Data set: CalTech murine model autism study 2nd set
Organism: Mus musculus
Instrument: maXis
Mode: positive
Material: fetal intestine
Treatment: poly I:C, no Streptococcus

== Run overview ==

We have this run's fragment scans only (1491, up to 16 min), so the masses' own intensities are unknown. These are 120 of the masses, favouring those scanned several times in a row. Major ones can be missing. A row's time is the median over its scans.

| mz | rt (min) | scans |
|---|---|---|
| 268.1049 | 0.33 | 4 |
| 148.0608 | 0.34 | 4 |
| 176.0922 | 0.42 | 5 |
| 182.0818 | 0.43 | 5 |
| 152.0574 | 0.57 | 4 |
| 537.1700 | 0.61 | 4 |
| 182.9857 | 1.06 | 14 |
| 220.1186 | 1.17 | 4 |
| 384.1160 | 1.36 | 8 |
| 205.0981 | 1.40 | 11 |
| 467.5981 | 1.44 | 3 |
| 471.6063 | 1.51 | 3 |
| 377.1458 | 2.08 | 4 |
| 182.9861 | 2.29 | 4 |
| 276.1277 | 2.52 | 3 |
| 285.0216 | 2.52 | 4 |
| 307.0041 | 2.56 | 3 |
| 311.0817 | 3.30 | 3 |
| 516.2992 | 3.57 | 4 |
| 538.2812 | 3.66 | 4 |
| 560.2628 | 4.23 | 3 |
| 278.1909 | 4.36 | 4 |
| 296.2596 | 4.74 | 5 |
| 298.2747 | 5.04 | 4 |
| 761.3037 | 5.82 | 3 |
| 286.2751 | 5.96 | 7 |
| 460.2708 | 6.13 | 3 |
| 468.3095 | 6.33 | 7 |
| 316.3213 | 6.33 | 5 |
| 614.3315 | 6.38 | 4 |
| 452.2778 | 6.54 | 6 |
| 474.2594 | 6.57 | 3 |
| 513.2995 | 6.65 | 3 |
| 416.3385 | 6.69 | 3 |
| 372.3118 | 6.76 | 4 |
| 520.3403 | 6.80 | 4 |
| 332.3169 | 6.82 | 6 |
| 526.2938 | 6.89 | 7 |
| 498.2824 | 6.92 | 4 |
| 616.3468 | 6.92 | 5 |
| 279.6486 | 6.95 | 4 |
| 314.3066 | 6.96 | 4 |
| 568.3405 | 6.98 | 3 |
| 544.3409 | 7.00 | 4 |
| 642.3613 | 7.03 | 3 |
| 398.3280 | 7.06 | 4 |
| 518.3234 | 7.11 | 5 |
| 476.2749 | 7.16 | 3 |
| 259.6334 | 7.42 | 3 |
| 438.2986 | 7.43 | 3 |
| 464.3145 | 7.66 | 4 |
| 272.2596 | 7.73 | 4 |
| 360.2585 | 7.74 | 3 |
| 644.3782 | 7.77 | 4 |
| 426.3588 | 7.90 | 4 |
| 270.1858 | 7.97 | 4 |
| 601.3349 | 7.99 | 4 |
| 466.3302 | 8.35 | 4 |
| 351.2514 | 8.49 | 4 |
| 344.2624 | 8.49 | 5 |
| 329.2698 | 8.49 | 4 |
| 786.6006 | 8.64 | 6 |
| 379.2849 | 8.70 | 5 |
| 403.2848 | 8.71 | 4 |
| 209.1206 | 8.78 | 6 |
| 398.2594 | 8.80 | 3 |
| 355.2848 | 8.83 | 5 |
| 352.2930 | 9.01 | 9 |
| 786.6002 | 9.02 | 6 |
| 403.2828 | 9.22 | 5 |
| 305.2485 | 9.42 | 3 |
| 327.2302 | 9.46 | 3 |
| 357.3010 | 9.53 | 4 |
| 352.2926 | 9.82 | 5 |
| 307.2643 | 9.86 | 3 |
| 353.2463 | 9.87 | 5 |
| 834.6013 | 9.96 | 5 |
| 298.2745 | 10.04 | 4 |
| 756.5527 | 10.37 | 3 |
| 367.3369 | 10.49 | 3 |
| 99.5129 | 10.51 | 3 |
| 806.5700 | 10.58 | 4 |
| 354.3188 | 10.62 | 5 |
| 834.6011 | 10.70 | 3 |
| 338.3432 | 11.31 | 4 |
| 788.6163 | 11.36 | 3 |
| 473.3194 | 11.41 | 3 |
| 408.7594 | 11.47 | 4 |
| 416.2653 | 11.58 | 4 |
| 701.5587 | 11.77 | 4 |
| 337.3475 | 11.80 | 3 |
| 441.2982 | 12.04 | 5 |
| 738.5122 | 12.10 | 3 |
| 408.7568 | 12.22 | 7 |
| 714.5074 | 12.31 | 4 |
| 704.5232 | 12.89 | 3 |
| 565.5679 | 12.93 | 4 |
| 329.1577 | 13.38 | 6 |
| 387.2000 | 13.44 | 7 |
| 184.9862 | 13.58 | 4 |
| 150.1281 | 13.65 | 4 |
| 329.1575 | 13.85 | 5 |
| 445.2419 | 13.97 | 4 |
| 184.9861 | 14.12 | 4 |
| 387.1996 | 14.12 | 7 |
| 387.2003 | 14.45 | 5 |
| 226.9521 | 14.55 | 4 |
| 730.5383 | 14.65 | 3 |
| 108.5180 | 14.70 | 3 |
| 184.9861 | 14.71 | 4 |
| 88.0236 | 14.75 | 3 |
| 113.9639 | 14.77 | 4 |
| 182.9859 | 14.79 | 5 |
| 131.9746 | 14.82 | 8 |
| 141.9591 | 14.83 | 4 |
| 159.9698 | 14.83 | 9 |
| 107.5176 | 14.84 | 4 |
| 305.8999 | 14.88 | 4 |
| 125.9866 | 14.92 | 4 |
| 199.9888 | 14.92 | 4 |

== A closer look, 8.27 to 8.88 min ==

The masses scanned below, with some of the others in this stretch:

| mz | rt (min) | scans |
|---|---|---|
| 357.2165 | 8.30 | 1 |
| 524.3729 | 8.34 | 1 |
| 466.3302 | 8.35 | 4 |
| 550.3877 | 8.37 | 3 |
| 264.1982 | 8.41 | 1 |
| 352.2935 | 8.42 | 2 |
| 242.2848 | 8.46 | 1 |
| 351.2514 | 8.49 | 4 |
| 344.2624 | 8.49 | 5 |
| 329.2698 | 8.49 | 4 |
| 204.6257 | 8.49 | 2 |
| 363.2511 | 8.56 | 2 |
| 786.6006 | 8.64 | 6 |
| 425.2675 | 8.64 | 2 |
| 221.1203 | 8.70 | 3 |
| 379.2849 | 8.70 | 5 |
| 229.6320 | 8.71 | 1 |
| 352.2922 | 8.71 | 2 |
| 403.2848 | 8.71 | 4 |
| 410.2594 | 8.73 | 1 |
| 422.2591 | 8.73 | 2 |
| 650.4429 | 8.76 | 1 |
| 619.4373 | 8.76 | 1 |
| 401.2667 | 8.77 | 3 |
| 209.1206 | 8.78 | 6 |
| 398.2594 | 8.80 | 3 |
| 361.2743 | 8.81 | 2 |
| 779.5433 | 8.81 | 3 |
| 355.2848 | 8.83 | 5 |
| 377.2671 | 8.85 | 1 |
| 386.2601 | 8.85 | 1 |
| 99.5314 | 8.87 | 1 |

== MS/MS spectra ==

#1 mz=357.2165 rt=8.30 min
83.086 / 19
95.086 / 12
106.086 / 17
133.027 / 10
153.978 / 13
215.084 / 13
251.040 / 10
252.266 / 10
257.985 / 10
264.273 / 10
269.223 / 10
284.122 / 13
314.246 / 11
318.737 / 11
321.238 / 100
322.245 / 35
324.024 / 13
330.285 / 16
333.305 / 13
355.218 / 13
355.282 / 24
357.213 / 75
By mass alone: 106.086 C4H12NO2+, 95.086 C7H11+, 83.086 C6H11+. No confident formula. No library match.

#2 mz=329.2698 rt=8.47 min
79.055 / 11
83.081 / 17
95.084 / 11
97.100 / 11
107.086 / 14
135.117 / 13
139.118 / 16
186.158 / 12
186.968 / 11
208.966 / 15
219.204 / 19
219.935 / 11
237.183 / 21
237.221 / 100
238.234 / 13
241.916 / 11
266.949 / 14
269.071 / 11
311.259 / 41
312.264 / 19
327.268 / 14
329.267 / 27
The ion is C19H37O4+. Some main peaks are unassigned, so the spectrum may be mixed.

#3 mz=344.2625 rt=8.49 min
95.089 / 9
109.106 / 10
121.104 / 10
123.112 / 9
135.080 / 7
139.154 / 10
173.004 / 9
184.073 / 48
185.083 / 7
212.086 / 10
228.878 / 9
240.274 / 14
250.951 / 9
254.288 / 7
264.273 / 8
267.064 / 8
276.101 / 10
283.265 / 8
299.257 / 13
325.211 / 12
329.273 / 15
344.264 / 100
No confident formula. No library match.

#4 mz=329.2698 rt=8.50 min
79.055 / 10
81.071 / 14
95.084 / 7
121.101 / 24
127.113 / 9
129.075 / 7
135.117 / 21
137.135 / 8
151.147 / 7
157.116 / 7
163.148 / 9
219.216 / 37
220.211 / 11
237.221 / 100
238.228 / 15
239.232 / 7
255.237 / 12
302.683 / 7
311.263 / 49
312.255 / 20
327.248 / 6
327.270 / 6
The ion is C19H37O4+. This scan alone may not settle the call.

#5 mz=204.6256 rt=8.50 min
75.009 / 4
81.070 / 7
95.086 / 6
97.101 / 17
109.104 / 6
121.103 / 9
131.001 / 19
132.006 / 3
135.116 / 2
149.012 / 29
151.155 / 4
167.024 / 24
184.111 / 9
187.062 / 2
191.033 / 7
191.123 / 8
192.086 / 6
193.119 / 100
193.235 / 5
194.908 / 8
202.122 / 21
No confident formula. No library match.

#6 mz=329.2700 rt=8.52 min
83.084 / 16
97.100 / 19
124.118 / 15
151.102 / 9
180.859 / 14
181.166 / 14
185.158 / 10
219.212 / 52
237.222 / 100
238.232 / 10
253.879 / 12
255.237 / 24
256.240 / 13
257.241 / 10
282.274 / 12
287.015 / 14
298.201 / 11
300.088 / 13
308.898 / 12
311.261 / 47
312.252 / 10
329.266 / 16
Best ion formula, uncertain: C19H37O4+.

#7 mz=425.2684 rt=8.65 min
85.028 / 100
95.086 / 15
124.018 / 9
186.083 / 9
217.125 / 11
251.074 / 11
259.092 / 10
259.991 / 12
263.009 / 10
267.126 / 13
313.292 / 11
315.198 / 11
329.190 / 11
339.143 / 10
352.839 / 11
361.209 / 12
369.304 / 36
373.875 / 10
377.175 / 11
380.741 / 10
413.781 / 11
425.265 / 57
Best ion formula, uncertain: C25H38NaO4+. Another ion of the same compound would help confirm this.

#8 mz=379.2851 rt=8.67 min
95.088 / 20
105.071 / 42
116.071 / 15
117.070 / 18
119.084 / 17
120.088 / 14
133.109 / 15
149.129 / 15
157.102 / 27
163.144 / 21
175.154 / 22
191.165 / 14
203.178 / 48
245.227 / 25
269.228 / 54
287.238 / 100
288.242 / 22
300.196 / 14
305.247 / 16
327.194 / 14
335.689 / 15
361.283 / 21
By mass alone: 163.144 C7H19N2O2+, 157.102 C12H13+, 117.070 C9H9+, 116.071 C5H10NO2+, 105.071 C8H9+. No confident formula. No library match.

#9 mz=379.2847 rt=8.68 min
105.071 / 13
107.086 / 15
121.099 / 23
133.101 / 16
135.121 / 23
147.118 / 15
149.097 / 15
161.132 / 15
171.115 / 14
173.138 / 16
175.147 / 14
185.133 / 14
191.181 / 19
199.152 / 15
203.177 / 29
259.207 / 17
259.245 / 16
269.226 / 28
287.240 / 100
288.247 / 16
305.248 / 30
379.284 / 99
The ion is C23H39O4+. This scan alone may not settle the call.

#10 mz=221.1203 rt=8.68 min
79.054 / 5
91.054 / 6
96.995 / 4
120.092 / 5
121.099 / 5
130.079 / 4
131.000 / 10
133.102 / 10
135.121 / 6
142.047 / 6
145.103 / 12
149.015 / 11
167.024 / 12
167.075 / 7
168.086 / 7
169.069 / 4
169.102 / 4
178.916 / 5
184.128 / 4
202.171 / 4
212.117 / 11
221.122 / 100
Precursor loses C3H2O3 to 135.121. No confident formula. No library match.

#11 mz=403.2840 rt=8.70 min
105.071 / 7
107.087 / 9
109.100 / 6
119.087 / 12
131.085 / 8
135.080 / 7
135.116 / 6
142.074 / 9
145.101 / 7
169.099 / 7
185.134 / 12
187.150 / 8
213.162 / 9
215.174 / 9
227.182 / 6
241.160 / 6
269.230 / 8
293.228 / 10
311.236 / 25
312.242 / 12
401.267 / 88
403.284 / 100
Best ion formula, uncertain: C25H39O4+.

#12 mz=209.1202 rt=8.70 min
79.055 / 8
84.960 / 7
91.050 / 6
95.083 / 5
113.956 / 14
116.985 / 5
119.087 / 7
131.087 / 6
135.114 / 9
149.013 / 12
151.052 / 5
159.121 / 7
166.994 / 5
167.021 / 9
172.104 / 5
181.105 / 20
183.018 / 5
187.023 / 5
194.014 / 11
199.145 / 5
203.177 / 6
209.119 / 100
By mass alone: 131.087 C10H11+. No confident formula. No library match.

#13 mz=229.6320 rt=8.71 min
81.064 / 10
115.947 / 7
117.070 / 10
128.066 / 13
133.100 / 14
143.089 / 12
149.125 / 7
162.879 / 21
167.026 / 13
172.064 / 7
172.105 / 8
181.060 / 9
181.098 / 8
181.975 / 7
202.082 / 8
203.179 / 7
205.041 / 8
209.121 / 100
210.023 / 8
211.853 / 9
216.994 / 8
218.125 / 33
No confident formula. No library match.

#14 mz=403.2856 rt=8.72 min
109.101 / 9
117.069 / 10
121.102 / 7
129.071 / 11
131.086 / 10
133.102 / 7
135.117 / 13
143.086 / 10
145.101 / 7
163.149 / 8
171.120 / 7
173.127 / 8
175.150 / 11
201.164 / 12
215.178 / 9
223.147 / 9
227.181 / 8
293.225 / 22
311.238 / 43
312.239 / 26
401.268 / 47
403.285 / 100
Best ion formula, uncertain: C25H39O4+.

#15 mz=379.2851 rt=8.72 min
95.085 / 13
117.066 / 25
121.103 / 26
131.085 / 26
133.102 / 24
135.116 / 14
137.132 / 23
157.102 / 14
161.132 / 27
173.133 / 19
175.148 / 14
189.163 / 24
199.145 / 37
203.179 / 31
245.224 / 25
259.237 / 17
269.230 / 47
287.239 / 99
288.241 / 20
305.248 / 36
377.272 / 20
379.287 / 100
The ion is C23H39O4+.

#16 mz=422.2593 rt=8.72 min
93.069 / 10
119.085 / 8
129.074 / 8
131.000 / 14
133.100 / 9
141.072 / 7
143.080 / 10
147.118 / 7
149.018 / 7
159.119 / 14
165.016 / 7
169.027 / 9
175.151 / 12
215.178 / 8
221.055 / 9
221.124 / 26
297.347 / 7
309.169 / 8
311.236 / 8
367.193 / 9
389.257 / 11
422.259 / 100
By mass alone: 147.118 C11H15+, 119.085 C9H11+, 93.069 C7H9+. No confident formula. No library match.

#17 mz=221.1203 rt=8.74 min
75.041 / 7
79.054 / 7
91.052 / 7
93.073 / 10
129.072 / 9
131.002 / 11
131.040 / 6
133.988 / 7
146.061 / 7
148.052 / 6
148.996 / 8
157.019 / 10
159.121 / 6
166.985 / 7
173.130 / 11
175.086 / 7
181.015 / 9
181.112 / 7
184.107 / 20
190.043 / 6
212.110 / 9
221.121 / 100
No confident formula. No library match.

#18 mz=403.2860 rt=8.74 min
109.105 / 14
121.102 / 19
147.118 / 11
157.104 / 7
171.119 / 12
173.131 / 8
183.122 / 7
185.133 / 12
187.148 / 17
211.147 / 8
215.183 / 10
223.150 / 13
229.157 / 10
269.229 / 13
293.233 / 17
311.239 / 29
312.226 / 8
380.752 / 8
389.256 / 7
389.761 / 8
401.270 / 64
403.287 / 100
Best ion formula, uncertain: C25H39O4+.

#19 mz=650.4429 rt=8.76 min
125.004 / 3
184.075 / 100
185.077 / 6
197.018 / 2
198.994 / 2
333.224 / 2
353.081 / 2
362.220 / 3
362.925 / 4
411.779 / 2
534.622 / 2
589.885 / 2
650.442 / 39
Best ion formula, uncertain: C33H65NO9P+. This scan alone may not settle the call.

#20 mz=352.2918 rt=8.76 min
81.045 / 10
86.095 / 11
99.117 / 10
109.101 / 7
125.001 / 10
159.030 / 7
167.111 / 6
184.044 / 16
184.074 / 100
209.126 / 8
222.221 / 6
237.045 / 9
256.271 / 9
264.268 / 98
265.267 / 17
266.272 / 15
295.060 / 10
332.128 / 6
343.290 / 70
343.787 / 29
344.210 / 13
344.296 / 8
By mass alone: 109.101 C8H13+, 99.117 C7H15+, 81.045 C4H5N2+. No confident formula. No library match.

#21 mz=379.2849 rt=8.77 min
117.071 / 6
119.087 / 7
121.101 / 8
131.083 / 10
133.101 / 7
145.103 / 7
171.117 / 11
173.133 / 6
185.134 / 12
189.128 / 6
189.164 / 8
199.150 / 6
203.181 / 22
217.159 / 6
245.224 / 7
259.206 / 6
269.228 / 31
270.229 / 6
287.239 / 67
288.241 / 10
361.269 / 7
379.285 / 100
Ion C23H39O4+, likely [M+H]+ of C23H38O4; structure open. Class: Glycerolipids.
Peak assignments: 121.101 C9H13+; 133.101 C10H13+; 171.117 C13H15+; 173.133 C13H17+; 189.128 C13H17O+; 189.164 C14H21+; 203.181 C15H23+; 217.159 C15H21O+; 259.206 C18H27O+; 287.239 C20H31O+; 379.285 C23H39O4+ (precursor)

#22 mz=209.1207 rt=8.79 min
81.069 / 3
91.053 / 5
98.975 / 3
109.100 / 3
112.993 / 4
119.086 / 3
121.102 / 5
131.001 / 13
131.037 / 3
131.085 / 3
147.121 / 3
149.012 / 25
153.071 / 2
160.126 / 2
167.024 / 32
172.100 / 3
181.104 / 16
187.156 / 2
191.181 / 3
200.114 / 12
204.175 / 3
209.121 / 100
No confident formula. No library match.

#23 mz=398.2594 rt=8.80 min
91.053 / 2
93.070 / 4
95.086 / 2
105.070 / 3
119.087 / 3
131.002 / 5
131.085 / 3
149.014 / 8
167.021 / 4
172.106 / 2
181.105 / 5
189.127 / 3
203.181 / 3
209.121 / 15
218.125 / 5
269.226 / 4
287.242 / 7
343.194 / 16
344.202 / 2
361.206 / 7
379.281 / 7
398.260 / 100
By mass alone: 105.070 C8H9+, 95.086 C7H11+, 93.070 C7H9+. No confident formula. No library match.

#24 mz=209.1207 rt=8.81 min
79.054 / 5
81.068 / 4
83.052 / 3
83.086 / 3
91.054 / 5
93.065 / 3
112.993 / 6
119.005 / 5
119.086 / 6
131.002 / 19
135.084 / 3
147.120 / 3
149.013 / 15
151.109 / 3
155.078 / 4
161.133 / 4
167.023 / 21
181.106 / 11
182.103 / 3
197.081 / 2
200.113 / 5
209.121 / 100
No confident formula. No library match.

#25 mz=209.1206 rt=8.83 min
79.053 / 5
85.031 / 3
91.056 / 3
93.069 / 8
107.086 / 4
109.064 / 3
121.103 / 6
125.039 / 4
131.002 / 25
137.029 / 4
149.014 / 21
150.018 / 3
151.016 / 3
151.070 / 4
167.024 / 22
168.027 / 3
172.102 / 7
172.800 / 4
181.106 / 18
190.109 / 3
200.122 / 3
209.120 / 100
No confident formula. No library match.

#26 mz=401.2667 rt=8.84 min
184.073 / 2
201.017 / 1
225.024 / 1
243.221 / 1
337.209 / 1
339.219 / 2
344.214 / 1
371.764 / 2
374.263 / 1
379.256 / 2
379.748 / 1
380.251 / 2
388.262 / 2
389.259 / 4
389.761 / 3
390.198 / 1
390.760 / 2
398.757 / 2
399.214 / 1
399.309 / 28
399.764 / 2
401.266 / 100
Comes out with scan 21, and together they fit one molecule, C23H38O4, as [M+H]+ there and [M+Na]+ here. The ion is then C23H38NaO4+.

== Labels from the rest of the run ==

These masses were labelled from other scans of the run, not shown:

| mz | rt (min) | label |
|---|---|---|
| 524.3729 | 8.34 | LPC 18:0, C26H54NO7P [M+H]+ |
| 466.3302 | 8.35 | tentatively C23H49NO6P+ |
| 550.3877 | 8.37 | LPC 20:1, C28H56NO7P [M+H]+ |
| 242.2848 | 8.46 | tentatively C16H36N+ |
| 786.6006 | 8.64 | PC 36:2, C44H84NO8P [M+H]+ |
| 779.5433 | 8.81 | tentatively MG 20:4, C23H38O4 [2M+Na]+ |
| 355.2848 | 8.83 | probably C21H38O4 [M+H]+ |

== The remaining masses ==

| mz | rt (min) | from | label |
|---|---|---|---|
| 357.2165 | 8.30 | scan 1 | no label |
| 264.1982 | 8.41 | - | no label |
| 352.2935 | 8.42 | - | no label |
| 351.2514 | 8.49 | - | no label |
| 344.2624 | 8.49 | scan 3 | no label |
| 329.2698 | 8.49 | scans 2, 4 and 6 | probably C19H37O4+ (the spectrum may be mixed) |
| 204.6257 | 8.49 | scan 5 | no label |
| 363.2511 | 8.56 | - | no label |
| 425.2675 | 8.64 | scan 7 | tentatively C25H38NaO4+ |
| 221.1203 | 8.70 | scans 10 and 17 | no label |
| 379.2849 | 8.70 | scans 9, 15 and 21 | probably C23H38O4 [M+H]+ |
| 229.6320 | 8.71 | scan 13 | no label |
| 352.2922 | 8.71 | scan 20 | no label |
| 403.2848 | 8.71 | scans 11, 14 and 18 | tentatively C25H39O4+ |
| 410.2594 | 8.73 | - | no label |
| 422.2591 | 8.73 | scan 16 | no label |
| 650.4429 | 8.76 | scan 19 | tentatively C33H65NO9P+ |
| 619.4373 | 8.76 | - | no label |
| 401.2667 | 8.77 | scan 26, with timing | probably [M+Na]+ of the molecule that gives 779.5433 (tentatively MG 20:4) |
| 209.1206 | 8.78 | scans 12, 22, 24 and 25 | no label |
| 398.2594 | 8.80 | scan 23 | no label |
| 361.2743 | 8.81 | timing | probably [M+H-H2O]+ of the molecule that gives 779.5433 (tentatively MG 20:4) |
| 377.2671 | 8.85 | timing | probably [M+Na]+ of the molecule that gives 355.2848 (C21H38O4) |
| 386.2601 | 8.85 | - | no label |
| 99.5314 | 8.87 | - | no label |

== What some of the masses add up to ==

- At 8.81 min, 3 masses probably come from one molecule, tentatively MG 20:4 (C23H38O4): 779.5433 [2M+Na]+, 401.2667 [M+Na]+ and 361.2743 [M+H-H2O]+.
- At 8.83 min, 2 masses probably come from one molecule, C21H38O4: 355.2848 [M+H]+ and 377.2671 [M+Na]+.